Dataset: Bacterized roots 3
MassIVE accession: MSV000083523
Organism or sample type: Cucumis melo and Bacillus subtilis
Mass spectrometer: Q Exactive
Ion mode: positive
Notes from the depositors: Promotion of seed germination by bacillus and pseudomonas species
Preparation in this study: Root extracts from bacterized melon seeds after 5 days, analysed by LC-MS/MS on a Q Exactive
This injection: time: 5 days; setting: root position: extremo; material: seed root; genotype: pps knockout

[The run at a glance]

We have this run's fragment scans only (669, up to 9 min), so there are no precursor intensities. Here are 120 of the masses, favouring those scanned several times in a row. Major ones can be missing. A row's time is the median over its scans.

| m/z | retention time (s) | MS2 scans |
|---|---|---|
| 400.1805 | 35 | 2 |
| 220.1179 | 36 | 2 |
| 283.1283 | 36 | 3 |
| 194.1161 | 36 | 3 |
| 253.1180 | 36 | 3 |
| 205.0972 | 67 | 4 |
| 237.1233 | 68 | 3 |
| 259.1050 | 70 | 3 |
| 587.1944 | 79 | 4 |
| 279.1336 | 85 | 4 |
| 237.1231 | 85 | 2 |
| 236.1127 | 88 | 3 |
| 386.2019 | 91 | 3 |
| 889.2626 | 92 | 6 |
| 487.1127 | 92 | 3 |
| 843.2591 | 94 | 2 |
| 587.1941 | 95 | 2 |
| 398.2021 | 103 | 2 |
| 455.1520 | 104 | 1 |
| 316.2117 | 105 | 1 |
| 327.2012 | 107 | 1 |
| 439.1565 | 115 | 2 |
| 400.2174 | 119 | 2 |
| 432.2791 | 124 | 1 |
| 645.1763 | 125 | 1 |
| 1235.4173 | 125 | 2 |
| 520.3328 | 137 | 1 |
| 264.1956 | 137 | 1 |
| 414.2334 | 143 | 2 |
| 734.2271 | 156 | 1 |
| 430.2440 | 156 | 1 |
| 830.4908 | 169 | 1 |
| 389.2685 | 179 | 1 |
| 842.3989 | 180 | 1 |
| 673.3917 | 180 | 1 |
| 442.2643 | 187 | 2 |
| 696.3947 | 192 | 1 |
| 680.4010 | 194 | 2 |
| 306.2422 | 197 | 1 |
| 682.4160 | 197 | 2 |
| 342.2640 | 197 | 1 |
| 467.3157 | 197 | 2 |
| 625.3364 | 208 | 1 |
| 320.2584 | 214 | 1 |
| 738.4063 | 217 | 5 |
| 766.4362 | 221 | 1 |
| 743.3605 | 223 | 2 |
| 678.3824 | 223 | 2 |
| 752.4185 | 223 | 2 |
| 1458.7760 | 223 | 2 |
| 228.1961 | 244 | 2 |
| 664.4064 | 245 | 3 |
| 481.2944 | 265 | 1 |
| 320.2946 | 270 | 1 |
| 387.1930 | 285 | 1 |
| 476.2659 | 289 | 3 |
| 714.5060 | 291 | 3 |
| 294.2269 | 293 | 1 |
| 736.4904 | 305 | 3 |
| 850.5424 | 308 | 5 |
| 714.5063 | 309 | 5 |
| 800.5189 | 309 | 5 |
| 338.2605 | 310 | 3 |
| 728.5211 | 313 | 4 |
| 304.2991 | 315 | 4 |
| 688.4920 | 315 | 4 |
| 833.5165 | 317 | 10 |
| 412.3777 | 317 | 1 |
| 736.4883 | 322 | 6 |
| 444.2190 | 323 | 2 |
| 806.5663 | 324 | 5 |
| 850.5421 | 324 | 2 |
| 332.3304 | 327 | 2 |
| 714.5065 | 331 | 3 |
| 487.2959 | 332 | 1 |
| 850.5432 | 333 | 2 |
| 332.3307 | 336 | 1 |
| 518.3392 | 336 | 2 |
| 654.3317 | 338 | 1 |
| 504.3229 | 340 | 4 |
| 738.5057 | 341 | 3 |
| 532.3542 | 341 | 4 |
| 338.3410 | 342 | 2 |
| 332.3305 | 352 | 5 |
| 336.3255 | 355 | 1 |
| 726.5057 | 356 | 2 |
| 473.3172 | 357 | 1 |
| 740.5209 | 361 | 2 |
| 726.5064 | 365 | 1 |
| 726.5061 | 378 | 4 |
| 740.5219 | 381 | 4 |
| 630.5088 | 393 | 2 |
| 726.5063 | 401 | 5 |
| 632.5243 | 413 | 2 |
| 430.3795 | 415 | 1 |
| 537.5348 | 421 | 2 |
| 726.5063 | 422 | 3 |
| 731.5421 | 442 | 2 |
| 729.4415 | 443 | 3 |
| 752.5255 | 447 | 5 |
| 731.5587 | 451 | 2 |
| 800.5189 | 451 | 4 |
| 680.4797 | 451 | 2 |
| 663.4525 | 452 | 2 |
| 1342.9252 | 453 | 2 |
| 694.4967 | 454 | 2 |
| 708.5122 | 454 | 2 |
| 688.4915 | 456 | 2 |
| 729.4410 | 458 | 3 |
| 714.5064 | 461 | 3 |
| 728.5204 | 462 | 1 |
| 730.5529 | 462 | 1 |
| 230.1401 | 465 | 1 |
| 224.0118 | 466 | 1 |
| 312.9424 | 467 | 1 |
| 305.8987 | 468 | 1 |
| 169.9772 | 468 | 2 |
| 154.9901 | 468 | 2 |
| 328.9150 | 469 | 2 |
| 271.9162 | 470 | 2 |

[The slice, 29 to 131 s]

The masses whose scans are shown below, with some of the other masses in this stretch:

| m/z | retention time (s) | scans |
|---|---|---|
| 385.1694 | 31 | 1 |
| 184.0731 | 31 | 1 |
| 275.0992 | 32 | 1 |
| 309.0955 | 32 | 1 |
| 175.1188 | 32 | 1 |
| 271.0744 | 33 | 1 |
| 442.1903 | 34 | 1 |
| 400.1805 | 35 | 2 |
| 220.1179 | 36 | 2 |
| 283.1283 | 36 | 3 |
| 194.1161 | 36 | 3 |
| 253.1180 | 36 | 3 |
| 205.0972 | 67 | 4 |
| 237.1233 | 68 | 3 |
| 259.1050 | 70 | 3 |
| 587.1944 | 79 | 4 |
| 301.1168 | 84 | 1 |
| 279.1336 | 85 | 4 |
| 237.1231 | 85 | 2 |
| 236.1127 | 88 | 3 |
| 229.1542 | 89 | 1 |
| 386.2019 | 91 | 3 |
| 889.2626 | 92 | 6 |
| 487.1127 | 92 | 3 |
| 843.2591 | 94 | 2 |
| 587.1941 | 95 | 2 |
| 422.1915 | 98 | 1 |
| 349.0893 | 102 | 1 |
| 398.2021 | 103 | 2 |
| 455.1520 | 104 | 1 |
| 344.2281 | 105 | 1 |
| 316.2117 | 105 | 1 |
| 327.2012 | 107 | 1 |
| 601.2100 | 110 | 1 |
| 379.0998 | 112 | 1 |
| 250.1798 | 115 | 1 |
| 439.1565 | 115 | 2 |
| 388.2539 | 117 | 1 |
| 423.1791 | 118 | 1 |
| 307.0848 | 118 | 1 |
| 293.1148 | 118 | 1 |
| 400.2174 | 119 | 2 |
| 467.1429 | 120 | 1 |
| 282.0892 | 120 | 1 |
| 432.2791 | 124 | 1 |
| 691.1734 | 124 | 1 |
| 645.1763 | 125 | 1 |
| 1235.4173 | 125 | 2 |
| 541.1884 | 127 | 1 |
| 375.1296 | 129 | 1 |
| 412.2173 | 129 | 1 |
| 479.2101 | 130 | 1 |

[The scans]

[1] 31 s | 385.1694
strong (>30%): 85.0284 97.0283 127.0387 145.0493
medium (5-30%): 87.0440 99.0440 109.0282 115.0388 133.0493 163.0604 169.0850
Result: C15H29O11+; most likely C15H28O11 as [M+H]+. No structure assigned. (p = 0.73).
Peak assignments:
- 85.0284 = C4H5O2+
- 87.0440 = C4H7O2+
- 97.0283 = C5H5O2+
- 99.0440 = C5H7O2+
- 109.0282 = C6H5O2+
- 115.0388 = C5H7O3+
- 127.0387 = C6H7O3+
- 133.0493 = C5H9O4+
- 145.0493 = C6H9O4+
- 163.0604 = C6H11O5+
- 169.0850 = C9H13O3+

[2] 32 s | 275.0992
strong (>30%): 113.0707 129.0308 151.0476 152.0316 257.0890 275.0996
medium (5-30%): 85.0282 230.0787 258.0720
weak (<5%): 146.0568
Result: Best ion formula, uncertain: C12H16N2NaO4+. (p = 0.54).
Peak assignments:
- 85.0282 = C4H5O2+
- 113.0707 = C5H9N2O+
- 129.0308 = C7H6NaO+
- 146.0568 = C7H9NNaO+
- 151.0476 = C5H8N2NaO2+
- 152.0316 = C5H7NNaO3+
- 230.0787 = C11H13NNaO3+ (CH3NO lost)
- 257.0890 = C12H14N2NaO3+ (H2O lost)
- 275.0996 = precursor
Candidates for C12H16N2O4 [M+Na]+, with the chance of each:
- NC(CCC(=O)NCc1ccccc1O)C(=O)O: 0.21
- NC(CCC(=O)NCc1ccc(O)cc1)C(=O)O: 0.10
- none of these: 0.69

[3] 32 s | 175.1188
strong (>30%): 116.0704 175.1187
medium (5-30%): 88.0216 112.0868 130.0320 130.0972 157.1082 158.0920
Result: Likely Arginine, NC(N)=NCCCC(N)C(=O)O (C6H14N4O2, [M+H]+). (p = 0.87). Likely class: Carboxylic acids and derivatives.
Peak assignments:
- 112.0868 = C5H10N3+ (CH5NO2 lost)
- 116.0704 = C5H10NO2+ (CH5N3 lost)
- 130.0972 = C5H12N3O+ (CH3NO lost)
- 157.1082 = C6H13N4O+ (H2O lost)
- 158.0920 = C6H12N3O2+ (NH3 lost)
- 175.1187 = precursor
Candidates for C6H14N4O2 [M+H]+, with the chance of each:
- Arginine, NC(N)=NCCCC(N)C(=O)O: 0.87
- none of these: 0.13

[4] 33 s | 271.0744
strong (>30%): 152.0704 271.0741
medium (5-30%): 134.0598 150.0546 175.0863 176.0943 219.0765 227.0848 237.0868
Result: Tentatively Cc1ncc(CO)c(C2NC(C(=O)O)CS2)c1O (C11H14N2O4S, [M+H]+). (p = 0.55). Likely class: Carboxylic acids and derivatives.
Peak assignments:
- 134.0598 = C8H8NO+
- 150.0546 = C8H8NO2+
- 152.0704 = C8H10NO2+
- 175.0863 = C10H11N2O+ (CH4O3S lost)
- 176.0943 = C10H12N2O+•
- 219.0765 = C11H11N2O3+
- 227.0848 = C10H15N2O2S+ (CO2 lost)
- 237.0868 = C11H13N2O4+ (H2S lost)
- 271.0741 = precursor
Candidates for C11H14N2O4S [M+H]+, with the chance of each:
- Cc1ncc(CO)c(C2NC(C(=O)O)CS2)c1O: 0.55
- Cc1ncc(CO)c(C=NC(CS)C(=O)O)c1O (in silico): 0.07
- none of these: 0.38

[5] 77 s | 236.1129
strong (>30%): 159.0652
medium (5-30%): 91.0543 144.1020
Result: Likely triacetin, CC(=O)OCC(COC(C)=O)OC(C)=O (C9H14O6, [M+NH4]+). (p = 0.88).
Peak assignments:
- 91.0543 = C7H7+
- 159.0652 = C7H11O4+ (C2H7NO2 lost)
Candidates for C9H14O6 [M+NH4]+, with the chance of each:
- triacetin, CC(=O)OCC(COC(C)=O)OC(C)=O: 0.88
- 1,1-diacetyloxypropan-2-yl acetate, CC(=O)OC(C)C(OC(C)=O)OC(C)=O: 0.04
- none of these: 0.08

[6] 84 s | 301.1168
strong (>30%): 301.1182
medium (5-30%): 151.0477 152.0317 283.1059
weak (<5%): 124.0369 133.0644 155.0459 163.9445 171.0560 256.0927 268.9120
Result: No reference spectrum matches. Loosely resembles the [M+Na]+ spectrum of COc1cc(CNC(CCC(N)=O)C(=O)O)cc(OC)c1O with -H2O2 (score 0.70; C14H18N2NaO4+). No formula scored well. Mass differences fit H2O to 283.1059.

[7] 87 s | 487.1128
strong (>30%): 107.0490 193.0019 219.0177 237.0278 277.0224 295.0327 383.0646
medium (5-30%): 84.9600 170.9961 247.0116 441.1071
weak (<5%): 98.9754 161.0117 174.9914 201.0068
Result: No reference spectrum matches. Formula candidates: C18H23N4O10S+ 0.39. Fragments with one fitting formula: 107.0490 C7H7O+.

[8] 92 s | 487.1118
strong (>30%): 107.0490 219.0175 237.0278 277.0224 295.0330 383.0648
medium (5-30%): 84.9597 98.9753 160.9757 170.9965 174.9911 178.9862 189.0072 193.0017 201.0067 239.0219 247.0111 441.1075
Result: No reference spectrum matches. Formula candidates: C18H23N4O10S+ 0.20. Fragments with one fitting formula: 107.0490 C7H7O+.

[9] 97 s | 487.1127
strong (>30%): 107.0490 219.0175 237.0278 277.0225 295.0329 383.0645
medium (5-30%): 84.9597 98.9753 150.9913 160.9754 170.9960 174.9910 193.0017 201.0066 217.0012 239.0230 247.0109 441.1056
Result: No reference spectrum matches. Formula candidates: C18H23N4O10S+ 0.41. Fragments with one fitting formula: 107.0490 C7H7O+.

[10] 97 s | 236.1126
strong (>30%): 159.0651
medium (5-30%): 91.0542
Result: Likely triacetin, CC(=O)OCC(COC(C)=O)OC(C)=O (C9H14O6, [M+NH4]+). (p = 0.88).
Peak assignments:
- 91.0542 = C7H7+
- 159.0651 = C7H11O4+ (C2H7NO2 lost)
Candidates for C9H14O6 [M+NH4]+, with the chance of each:
- triacetin, CC(=O)OCC(COC(C)=O)OC(C)=O: 0.88
- 1,1-diacetyloxypropan-2-yl acetate, CC(=O)OC(C)C(OC(C)=O)OC(C)=O: 0.04
- none of these: 0.08

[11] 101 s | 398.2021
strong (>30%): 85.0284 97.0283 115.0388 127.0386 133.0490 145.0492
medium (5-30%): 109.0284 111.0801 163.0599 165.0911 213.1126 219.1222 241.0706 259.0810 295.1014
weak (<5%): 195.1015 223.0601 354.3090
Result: Tentatively C=C(C)CCOC1OC(COC2OCC(O)C(O)C2O)C(O)C(O)C1O or a related isomer (C16H28O10, [M+NH4]+). (p = 0.52).
Peak assignments:
- 85.0284 = C4H5O2+
- 97.0283 = C5H5O2+
- 109.0284 = C6H5O2+
- 111.0801 = C7H11O+
- 115.0388 = C5H7O3+
- 127.0386 = C6H7O3+
- 133.0490 = C5H9O4+
- 145.0492 = C6H9O4+
- 163.0599 = C6H11O5+
- 165.0911 = C10H13O2+
- 195.1015 = C11H15O3+
- 213.1126 = C11H17O4+
- 219.1222 = C10H19O5+
- 295.1014 = C11H19O9+
Candidates for C16H28O10 [M+NH4]+, with the chance of each:
- C=C(C)CCOC1OC(COC2OCC(O)C(O)C2O)C(O)C(O)C1O: 0.08
- C=C(C)CCOC1OC(COC2OC(CO)C(O)C2O)C(O)C(O)C1O: 0.05
- CCC=CCOC1OC(COC2OCC(O)C(O)C2O)C(O)C(O)C1O: 0.05
- none of these: 0.82

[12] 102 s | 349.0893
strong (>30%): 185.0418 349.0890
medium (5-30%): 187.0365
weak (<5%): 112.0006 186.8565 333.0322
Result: Tentatively Coumaroyl Hexoside, O=C(C=Cc1ccc(O)cc1)OC1OC(CO)C(O)C(O)C1O or a related isomer (C15H18O8, [M+Na]+). (p = 0.61).
Peak assignments:
- 185.0418 = C6H10NaO5+
- 187.0365 = C9H8NaO3+
- 349.0890 = precursor

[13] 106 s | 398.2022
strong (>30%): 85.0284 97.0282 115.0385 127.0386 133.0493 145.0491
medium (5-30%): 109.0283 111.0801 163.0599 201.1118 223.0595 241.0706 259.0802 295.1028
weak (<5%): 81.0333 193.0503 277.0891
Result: Tentatively C=C(C)CCOC1OC(COC2OCC(O)C(O)C2O)C(O)C(O)C1O or a related isomer (C16H28O10, [M+NH4]+). (p = 0.52). Likely class: Fatty Acyls.
Peak assignments:
- 81.0333 = C5H5O+
- 85.0284 = C4H5O2+
- 97.0282 = C5H5O2+
- 109.0283 = C6H5O2+
- 111.0801 = C7H11O+
- 115.0385 = C5H7O3+
- 127.0386 = C6H7O3+
- 133.0493 = C5H9O4+
- 145.0491 = C6H9O4+
- 163.0599 = C6H11O5+
- 201.1118 = C10H17O4+
- 295.1028 = C11H19O9+
Candidates for C16H28O10 [M+NH4]+, with the chance of each:
- C=C(C)CCOC1OC(COC2OCC(O)C(O)C2O)C(O)C(O)C1O: 0.08
- C=C(C)CCOC1OC(COC2OC(CO)C(O)C2O)C(O)C(O)C1O: 0.05
- CCC=CCOC1OC(COC2OCC(O)C(O)C2O)C(O)C(O)C1O: 0.05
- none of these: 0.82

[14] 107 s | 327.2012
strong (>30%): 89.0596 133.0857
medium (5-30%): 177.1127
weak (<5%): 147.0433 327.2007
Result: C14H30O8, seen as [M+H]+; assigned to heptaethylene glycol, OCCOCCOCCOCCOCCOCCOCCO. (p = 0.96).
Peak assignments:
- 89.0596 = C4H9O2+
- 133.0857 = C6H13O3+
- 147.0433 = C9H7O2+
- 177.1127 = C8H17O4+
- 327.2007 = precursor
Candidates for C14H30O8 [M+H]+, with the chance of each:
- heptaethylene glycol, OCCOCCOCCOCCOCCOCCOCCO: 0.96
- none of these: 0.04

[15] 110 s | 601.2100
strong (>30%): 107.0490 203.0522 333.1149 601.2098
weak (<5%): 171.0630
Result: C25H38NaO15+; most likely C25H38O15 as [M+Na]+. No structure assigned. (p = 0.99). Likely class: Organooxygen compounds.
Peak assignments:
- 107.0490 = C7H7O+
- 171.0630 = C6H12NaO4+
- 203.0522 = C6H12NaO6+
- 333.1149 = C12H22NaO9+
- 601.2098 = precursor
Candidates for C25H38O15 [M+Na]+, with the chance of each:
- CCC(C)(OC1OC(CO)C(O)C(O)C1O)C(O)C(=O)OCc1ccc(OC2OC(CO)C(O)C(O)C2O)cc1 (in silico): 0.11
- CCC(C)(O)C(OC1OC(CO)C(O)C(O)C1O)C(=O)OCc1ccc(OC2OC(CO)C(O)C(O)C2O)cc1 (in silico): 0.03
- none of these: 0.86

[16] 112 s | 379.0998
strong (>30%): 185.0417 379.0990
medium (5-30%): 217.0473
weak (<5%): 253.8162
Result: C16H20NaO9+; most likely C16H20O9 as [M+Na]+. No structure assigned. (p = 0.99).
Peak assignments:
- 185.0417 = C6H10NaO5+
- 217.0473 = C10H10NaO4+
- 379.0990 = precursor
Candidates for C16H20O9 [M+Na]+, with the chance of each:
- Feruloyl Hexoside, COc1cc(C=CC(=O)OC2OC(CO)C(O)C(O)C2O)ccc1O: 0.07
- COc1cc(C=CC(=O)O)ccc1OC1OC(CO)C(O)C(O)C1O: 0.07
- COc1ccc(C=CC(=O)OC2OC(CO)C(O)C(O)C2O)cc1O: 0.03
- none of these: 0.83

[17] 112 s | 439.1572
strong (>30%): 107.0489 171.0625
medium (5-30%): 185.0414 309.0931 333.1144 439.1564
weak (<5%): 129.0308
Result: C19H28NaO10+; most likely C19H28O10 as [M+Na]+. No structure assigned. (p = 1.00). Likely class: Organooxygen compounds.
Peak assignments:
- 107.0489 = C7H7O+
- 129.0308 = C7H6NaO+
- 171.0625 = C6H12NaO4+
- 185.0414 = C6H10NaO5+
- 309.0931 = C13H18NaO7+
- 333.1144 = C12H22NaO9+
- 439.1564 = precursor

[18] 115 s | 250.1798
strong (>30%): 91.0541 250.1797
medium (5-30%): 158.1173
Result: C15H24NO2+; most likely C15H24NO2 as [M]+. No structure assigned. (p = 0.91).
Peak assignments:
- 91.0541 = C7H7+
- 158.1173 = C8H16NO2+ (C7H8 lost)
- 250.1797 = precursor
Candidates, with the chance of each:
- C[N+](C)(CCCCCC(=O)O)Cc1ccccc1 as [M]+ (in silico): 0.21
- 8-(benzylamino)octanoic acid, O=C(O)CCCCCCCNCc1ccccc1 as [M+H]+: 0.03
- none of these: 0.76

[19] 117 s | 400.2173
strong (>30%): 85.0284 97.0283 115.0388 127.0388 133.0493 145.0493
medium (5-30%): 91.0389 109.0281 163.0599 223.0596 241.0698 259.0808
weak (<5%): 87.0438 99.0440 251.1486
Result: C16H34NO10+; most likely C16H30O10 as [M+NH4]+. No structure assigned. (p = 1.00). Likely class: Fatty Acyls.
Peak assignments:
- 85.0284 = C4H5O2+
- 87.0438 = C4H7O2+
- 91.0389 = C3H7O3+
- 97.0283 = C5H5O2+
- 99.0440 = C5H7O2+
- 109.0281 = C6H5O2+
- 115.0388 = C5H7O3+
- 127.0388 = C6H7O3+
- 133.0493 = C5H9O4+
- 145.0493 = C6H9O4+
- 163.0599 = C6H11O5+
- 251.1486 = C11H23O6+
Candidates for C16H30O10 [M+NH4]+, with the chance of each:
- CC(C)CCOC1OC(COC2OCC(O)C(O)C2O)C(O)C(O)C1O: 0.13
- CCCCCOC1OC(COC2OCC(O)C(O)C2O)C(O)C(O)C1O (in silico): 0.07
- none of these: 0.80

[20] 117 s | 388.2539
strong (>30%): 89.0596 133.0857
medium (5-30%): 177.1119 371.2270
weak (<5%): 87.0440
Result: C16H34O9, seen as [M+NH4]+; assigned to Octaethylene glycol, OCCOCCOCCOCCOCCOCCOCCOCCO. (p = 0.91). Likely class: Organooxygen compounds.
Peak assignments:
- 87.0440 = C4H7O2+
- 89.0596 = C4H9O2+
- 133.0857 = C6H13O3+
- 177.1119 = C8H17O4+
- 371.2270 = C16H35O9+ (NH3 lost)
Candidates for C16H34O9 [M+NH4]+, with the chance of each:
- Octaethylene glycol, OCCOCCOCCOCCOCCOCCOCCOCCO: 0.91
- none of these: 0.09

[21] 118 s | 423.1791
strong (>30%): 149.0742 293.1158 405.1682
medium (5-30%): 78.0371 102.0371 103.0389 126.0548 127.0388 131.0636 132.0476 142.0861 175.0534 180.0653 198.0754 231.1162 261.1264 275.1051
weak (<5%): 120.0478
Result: C17H31N2O8S+; most likely C17H30N2O8S as [M+H]+. No structure assigned. (p = 0.99).
Peak assignments:
- 78.0371 = C2H8NS+
- 102.0371 = C4H8NS+
- 103.0389 = C4H7O3+
- 120.0478 = C4H10NOS+
- 126.0548 = C6H8NO2+
- 127.0388 = C6H7O3+
- 131.0636 = C5H11N2S+
- 132.0476 = C5H10NOS+
- 142.0861 = C7H12NO2+
- 149.0742 = C5H13N2OS+
- 180.0653 = C9H10NO3+
- 198.0754 = C9H12NO4+
- 231.1162 = C10H19N2O2S+
- 261.1264 = C11H21N2O3S+
- 275.1051 = C11H19N2O4S+
- 293.1158 = C11H21N2O5S+
- 405.1682 = C17H29N2O7S+ (H2O lost)
Candidates for C17H30N2O8S [M+H]+, with the chance of each:
- CC(C)(CO)C(O)C(=O)NCCC(=O)NCCSC(=O)CC(O)CCC(=O)O: 0.11
- CC(O)(CC(=O)O)CC(=O)SCCNC(=O)CCNC(=O)C(O)C(C)(C)CO (in silico): 0.05
- none of these: 0.84

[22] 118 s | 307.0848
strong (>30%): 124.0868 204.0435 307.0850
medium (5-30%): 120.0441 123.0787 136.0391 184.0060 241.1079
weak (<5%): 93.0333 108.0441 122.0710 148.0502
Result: Likely Cc1cc(C)nc(NS(=O)(=O)c2ccc(NC=O)cc2)n1 (C13H14N4O3S, [M+H]+). (p = 0.73). Likely class: Benzene and substituted derivatives.
Peak assignments:
- 93.0333 = C6H5O+
- 108.0441 = C6H6NO+
- 120.0441 = C7H6NO+
- 122.0710 = C6H8N3+
- 123.0787 = C6H9N3+•
- 124.0868 = C6H10N3+
- 136.0391 = C7H6NO2+
- 148.0502 = C7H6N3O+
- 184.0060 = C7H6NO3S+
- 204.0435 = C6H10N3O3S+
- 241.1079 = C13H13N4O+ (H2O2S lost)
- 307.0850 = precursor
Candidates for C13H14N4O3S [M+H]+, with the chance of each:
- Cc1cc(C)nc(NS(=O)(=O)c2ccc(NC=O)cc2)n1: 0.73
- none of these: 0.27

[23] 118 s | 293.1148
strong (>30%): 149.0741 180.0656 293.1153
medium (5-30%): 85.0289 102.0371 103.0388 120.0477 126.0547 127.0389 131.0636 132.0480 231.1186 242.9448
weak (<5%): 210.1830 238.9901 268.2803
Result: Ion formula C11H21N2O5S+; adduct and structure open. (p = 0.91).
Peak assignments:
- 85.0289 = C4H5O2+
- 102.0371 = C4H8NS+
- 103.0388 = C4H7O3+
- 120.0477 = C4H10NOS+
- 126.0547 = C6H8NO2+
- 127.0389 = C6H7O3+
- 131.0636 = C5H11N2S+
- 132.0480 = C5H10NOS+
- 149.0741 = C5H13N2OS+
- 180.0656 = C9H10NO3+
- 293.1153 = precursor

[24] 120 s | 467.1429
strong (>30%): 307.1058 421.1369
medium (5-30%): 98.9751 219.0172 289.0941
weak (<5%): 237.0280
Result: Appears at about the same time as scan 21, and the two masses fit one molecule, C17H30N2O8S, as [M+H]+ there and [M+2Na-H]+ here. Going by this scan only: Likely metal adduct ion. (p = 0.72)

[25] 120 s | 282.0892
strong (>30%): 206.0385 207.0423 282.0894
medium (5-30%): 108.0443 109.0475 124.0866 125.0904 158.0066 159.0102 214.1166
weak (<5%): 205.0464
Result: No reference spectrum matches. No formula scored well. Fragments with one fitting formula: 124.0866 C6H10N3+, 108.0443 C6H6NO+.

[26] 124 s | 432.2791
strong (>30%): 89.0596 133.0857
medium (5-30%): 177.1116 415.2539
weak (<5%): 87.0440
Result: Likely Nonaethylene glycol, OCCOCCOCCOCCOCCOCCOCCOCCOCCO (C18H38O10, [M+NH4]+). (p = 0.88). Likely class: Organooxygen compounds.
Peak assignments:
- 87.0440 = C4H7O2+
- 89.0596 = C4H9O2+
- 133.0857 = C6H13O3+
- 177.1116 = C8H17O4+
- 415.2539 = C18H39O10+ (NH3 lost)
Candidates for C18H38O10 [M+NH4]+, with the chance of each:
- Nonaethylene glycol, OCCOCCOCCOCCOCCOCCOCCOCCOCCO: 0.88
- none of these: 0.12

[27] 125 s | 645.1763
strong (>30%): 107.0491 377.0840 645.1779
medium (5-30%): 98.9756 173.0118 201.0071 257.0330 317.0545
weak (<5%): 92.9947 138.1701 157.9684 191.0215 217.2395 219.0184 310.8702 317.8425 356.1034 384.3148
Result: Best ion formula, uncertain: C29H34NaO15+. (p = 0.60).
Peak assignments:
- 92.9947 = C3H2NaO2+
- 107.0491 = C7H7O+
- 377.0840 = C16H18NaO9+
- 645.1779 = precursor

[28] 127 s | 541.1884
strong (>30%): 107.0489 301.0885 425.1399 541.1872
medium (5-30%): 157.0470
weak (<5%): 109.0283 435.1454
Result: C23H34NaO13+; most likely C23H34O13 as [M+Na]+. No structure assigned. (p = 0.99).
Peak assignments:
- 107.0489 = C7H7O+
- 109.0283 = C6H5O2+
- 157.0470 = C5H10NaO4+
- 301.0885 = C11H18NaO8+
- 425.1399 = C18H26NaO10+
- 435.1454 = C16H28NaO12+
- 541.1872 = precursor

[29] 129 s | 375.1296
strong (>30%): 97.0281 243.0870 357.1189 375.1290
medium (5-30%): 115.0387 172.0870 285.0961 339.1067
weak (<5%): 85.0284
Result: C17H19N4O6+; most likely C17H18N4O6 as [M+H]+. No structure assigned. (p = 0.99). Likely class: Pteridines and derivatives.
Peak assignments:
- 85.0284 = C4H5O2+
- 97.0281 = C5H5O2+
- 115.0387 = C5H7O3+
- 172.0870 = C10H10N3+
- 243.0870 = C12H11N4O2+
- 285.0961 = C11H15N3O6+•
- 357.1189 = C17H17N4O5+ (H2O lost)
- 375.1290 = precursor

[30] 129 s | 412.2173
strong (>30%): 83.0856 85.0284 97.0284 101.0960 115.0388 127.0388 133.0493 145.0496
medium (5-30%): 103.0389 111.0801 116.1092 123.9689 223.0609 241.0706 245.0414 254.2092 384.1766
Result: Likely 3-Hexenylvicianoside, CCC=CCCOC1OC(COC2OCC(O)C(O)C2O)C(O)C(O)C1O or a close isomer (C17H30O10, [M+NH4]+). (p = 0.73). Likely class: Fatty Acyls.
Peak assignments:
- 83.0856 = C6H11+
- 85.0284 = C4H5O2+
- 97.0284 = C5H5O2+
- 101.0960 = C6H13O+
- 103.0389 = C4H7O3+
- 111.0801 = C7H11O+
- 115.0388 = C5H7O3+
- 127.0388 = C6H7O3+
- 133.0493 = C5H9O4+
- 145.0496 = C6H9O4+
Candidates for C17H30O10 [M+NH4]+, with the chance of each:
- 3-Hexenylvicianoside, CCC=CCCOC1OC(COC2OCC(O)C(O)C2O)C(O)C(O)C1O: 0.39
- CCC=CCCOC1OC(COC2OC(CO)C(O)C2O)C(O)C(O)C1O: 0.09
- CCC=CCCOC1OC(COC2OCC(O)(CO)C2O)C(O)C(O)C1O: 0.04
- none of these: 0.48

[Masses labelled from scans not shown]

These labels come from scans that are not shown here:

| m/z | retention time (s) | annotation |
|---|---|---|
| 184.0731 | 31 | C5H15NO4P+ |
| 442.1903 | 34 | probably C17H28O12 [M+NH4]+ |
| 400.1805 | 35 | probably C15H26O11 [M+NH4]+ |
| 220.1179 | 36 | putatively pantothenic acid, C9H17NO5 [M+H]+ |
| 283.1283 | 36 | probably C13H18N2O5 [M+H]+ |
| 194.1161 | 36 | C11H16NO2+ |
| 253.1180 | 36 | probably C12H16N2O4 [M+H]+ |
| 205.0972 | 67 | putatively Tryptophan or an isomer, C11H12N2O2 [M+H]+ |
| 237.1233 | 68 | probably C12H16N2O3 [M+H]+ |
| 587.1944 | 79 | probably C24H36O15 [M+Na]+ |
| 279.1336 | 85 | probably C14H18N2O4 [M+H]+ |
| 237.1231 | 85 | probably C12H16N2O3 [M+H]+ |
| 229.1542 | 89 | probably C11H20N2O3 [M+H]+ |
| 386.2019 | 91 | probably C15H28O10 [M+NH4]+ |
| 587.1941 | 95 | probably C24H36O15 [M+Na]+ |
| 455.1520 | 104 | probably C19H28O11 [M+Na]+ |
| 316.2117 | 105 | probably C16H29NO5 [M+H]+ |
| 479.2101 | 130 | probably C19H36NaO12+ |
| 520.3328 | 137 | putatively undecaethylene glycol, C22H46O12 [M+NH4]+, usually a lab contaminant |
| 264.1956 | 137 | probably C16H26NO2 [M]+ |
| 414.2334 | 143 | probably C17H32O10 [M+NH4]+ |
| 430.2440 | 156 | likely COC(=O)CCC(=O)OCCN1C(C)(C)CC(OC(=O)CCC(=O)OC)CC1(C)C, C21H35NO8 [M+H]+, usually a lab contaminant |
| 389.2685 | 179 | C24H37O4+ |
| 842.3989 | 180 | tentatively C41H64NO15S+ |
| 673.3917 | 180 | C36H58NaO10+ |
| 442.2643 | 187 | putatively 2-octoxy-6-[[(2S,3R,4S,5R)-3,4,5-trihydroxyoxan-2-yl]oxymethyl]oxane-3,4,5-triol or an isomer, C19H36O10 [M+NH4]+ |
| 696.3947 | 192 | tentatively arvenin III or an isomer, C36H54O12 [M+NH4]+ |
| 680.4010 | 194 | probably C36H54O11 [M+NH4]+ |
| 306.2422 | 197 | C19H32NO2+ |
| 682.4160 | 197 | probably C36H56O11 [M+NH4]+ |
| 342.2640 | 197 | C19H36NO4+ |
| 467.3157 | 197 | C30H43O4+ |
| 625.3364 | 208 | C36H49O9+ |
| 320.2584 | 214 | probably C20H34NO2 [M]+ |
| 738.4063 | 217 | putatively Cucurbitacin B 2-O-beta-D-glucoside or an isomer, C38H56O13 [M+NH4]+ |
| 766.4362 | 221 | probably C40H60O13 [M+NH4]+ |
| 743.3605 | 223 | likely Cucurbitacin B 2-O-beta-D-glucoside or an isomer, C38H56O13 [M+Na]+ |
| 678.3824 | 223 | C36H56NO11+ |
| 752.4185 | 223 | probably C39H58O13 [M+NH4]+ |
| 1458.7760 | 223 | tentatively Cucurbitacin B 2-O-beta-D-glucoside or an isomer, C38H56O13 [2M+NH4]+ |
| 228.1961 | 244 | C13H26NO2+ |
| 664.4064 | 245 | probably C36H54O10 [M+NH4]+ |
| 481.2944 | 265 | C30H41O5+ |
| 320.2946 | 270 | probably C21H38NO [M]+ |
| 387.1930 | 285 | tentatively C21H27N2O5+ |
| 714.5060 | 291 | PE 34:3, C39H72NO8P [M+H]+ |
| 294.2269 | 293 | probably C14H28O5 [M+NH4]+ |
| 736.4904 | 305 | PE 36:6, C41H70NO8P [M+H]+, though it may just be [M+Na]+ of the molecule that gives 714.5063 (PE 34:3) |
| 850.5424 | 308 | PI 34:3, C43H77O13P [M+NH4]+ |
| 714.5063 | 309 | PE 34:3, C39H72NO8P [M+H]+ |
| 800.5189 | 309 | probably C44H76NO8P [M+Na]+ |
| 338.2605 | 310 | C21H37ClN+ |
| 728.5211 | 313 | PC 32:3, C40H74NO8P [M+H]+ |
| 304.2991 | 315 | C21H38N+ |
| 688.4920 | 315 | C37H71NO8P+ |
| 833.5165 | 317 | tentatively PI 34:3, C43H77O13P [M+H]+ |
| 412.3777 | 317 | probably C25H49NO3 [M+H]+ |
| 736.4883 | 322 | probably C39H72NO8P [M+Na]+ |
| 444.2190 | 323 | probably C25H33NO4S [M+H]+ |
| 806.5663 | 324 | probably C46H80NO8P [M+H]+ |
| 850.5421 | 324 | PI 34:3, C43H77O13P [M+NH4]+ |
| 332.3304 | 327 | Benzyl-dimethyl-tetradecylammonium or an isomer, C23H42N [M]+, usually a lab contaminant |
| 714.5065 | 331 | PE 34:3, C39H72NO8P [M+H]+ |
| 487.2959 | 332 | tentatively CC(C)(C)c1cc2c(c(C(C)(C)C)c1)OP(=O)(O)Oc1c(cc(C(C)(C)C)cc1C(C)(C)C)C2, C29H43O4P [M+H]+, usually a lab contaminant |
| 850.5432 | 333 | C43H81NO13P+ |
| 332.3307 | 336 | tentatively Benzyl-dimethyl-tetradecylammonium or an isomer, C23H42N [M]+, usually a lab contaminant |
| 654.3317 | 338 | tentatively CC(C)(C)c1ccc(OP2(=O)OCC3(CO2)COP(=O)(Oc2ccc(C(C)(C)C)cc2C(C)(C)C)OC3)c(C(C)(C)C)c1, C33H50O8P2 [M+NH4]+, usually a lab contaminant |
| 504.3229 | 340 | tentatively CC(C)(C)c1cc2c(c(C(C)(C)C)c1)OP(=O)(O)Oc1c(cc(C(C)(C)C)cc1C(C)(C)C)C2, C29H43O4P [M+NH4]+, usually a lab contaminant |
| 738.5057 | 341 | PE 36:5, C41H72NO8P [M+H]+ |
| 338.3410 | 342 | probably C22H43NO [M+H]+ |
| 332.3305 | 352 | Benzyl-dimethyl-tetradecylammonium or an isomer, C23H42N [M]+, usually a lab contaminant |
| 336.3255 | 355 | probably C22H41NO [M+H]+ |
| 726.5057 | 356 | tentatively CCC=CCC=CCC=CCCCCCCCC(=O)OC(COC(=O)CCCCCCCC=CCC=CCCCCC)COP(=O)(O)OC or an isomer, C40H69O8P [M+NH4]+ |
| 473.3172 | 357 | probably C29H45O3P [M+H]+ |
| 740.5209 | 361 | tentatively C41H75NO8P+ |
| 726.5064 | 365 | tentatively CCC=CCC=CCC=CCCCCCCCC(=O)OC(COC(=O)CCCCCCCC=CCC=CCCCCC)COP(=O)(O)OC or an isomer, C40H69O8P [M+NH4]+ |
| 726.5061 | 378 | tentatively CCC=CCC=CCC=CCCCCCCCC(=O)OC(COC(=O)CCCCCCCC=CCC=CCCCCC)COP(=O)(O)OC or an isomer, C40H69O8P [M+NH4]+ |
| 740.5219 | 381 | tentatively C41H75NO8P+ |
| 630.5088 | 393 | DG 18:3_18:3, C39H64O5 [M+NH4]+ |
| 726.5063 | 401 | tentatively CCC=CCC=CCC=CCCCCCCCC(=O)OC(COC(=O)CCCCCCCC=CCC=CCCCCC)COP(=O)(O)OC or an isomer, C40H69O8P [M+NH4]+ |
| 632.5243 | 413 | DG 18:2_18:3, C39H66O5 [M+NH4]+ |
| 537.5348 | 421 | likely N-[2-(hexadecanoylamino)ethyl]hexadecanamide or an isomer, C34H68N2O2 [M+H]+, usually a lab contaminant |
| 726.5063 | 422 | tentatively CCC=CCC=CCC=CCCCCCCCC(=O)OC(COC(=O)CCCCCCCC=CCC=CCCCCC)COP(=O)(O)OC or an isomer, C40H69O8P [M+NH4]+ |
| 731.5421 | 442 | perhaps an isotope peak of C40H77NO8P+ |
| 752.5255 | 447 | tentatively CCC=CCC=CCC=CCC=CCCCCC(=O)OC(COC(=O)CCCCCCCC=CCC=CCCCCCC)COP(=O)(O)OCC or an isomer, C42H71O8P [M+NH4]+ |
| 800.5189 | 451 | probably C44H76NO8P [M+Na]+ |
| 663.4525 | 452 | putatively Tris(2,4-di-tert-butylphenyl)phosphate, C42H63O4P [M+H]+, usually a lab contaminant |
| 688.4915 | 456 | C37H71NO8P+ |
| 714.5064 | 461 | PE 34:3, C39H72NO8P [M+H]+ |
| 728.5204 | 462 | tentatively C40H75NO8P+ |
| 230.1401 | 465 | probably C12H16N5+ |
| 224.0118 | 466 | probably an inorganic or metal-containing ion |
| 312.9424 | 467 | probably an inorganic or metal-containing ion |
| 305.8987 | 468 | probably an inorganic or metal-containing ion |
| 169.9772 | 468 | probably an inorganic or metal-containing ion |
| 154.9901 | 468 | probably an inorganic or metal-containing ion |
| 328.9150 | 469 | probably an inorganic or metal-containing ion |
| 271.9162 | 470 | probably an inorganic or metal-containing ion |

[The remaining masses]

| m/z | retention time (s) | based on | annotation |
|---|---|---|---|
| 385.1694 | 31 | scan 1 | probably C15H28O11 [M+H]+ |
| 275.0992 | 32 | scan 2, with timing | probably [M+Na]+ of the molecule that gives 253.1180 (C12H16N2O4) |
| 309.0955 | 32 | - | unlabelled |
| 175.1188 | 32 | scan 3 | likely Arginine, C6H14N4O2 [M+H]+ |
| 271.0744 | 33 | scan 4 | tentatively Cc1ncc(CO)c(C2NC(C(=O)O)CS2)c1O, C11H14N2O4S [M+H]+ |
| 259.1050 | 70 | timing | probably [M+Na]+ of the molecule that gives 237.1233 (C12H16N2O3) |
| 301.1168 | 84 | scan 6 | unlabelled |
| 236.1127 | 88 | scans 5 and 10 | likely triacetin, C9H14O6 [M+NH4]+ |
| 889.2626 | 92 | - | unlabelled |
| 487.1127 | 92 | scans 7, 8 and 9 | unlabelled |
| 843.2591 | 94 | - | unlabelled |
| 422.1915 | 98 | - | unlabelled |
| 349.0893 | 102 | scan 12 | tentatively Coumaroyl Hexoside or an isomer, C15H18O8 [M+Na]+ |
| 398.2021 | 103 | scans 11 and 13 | tentatively C=C(C)CCOC1OC(COC2OCC(O)C(O)C2O)C(O)C(O)C1O or an isomer, C16H28O10 [M+NH4]+ |
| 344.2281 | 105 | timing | probably [M+NH4]+ of the molecule that gives 327.2012 (heptaethylene glycol), usually a lab contaminant |
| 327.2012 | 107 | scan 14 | heptaethylene glycol, C14H30O8 [M+H]+, usually a lab contaminant |
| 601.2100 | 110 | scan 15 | probably C25H38O15 [M+Na]+ |
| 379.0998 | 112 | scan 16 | probably C16H20O9 [M+Na]+ |
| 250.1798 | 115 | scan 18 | probably C15H24NO2 [M]+ |
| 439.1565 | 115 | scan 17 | probably C19H28O10 [M+Na]+ |
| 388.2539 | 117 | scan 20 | Octaethylene glycol, C16H34O9 [M+NH4]+, usually a lab contaminant |
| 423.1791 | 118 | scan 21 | probably C17H30N2O8S [M+H]+ |
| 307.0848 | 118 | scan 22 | likely Cc1cc(C)nc(NS(=O)(=O)c2ccc(NC=O)cc2)n1, C13H14N4O3S [M+H]+ |
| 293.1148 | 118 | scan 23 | C11H21N2O5S+ |
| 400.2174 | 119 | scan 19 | probably C16H30O10 [M+NH4]+ |
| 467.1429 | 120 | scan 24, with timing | probably [M+2Na-H]+ of the molecule that gives 423.1791 (C17H30N2O8S) |
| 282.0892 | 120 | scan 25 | unlabelled |
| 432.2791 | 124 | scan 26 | likely Nonaethylene glycol, C18H38O10 [M+NH4]+, usually a lab contaminant |
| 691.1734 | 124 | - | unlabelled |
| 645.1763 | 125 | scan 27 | tentatively C29H34NaO15+ |
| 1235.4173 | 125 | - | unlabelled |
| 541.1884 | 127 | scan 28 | probably C23H34O13 [M+Na]+ |
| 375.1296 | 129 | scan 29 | probably C17H18N4O6 [M+H]+ |
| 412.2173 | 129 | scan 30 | likely 3-Hexenylvicianoside or an isomer, C17H30O10 [M+NH4]+ |
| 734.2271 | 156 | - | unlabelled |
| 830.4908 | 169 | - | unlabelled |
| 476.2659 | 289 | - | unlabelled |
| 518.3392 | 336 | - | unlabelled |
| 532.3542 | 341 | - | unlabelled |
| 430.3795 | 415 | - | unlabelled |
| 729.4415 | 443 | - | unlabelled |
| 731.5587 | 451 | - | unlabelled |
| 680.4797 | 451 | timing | probably [M+NH4]+ of the molecule that gives 663.4525 (putatively Tris(2,4-di-tert-butylphenyl)phosphate), usually a lab contaminant |
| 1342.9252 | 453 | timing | probably [2M+NH4]+ of the molecule that gives 663.4525 (putatively Tris(2,4-di-tert-butylphenyl)phosphate), usually a lab contaminant |
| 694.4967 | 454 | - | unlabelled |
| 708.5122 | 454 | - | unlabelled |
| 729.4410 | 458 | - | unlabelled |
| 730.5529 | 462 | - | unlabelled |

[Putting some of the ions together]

- At 36 s, 2 masses probably come from one molecule, C12H16N2O4: 253.1180 [M+H]+ and 275.0992 [M+Na]+.
- At 68 s, 2 masses probably come from one molecule, C12H16N2O3: 237.1233 [M+H]+ and 259.1050 [M+Na]+.
- At 107 s, 2 masses probably come from one molecule, heptaethylene glycol (C14H30O8), usually a lab contaminant: 327.2012 [M+H]+ and 344.2281 [M+NH4]+.
- At 118 s, 2 masses probably come from one molecule, C17H30N2O8S: 423.1791 [M+H]+ and 467.1429 [M+2Na-H]+.
- At 452 s, 3 masses probably come from one molecule, putatively Tris(2,4-di-tert-butylphenyl)phosphate (C42H63O4P), usually a lab contaminant: 663.4525 [M+H]+, 680.4797 [M+NH4]+ and 1342.9252 [2M+NH4]+.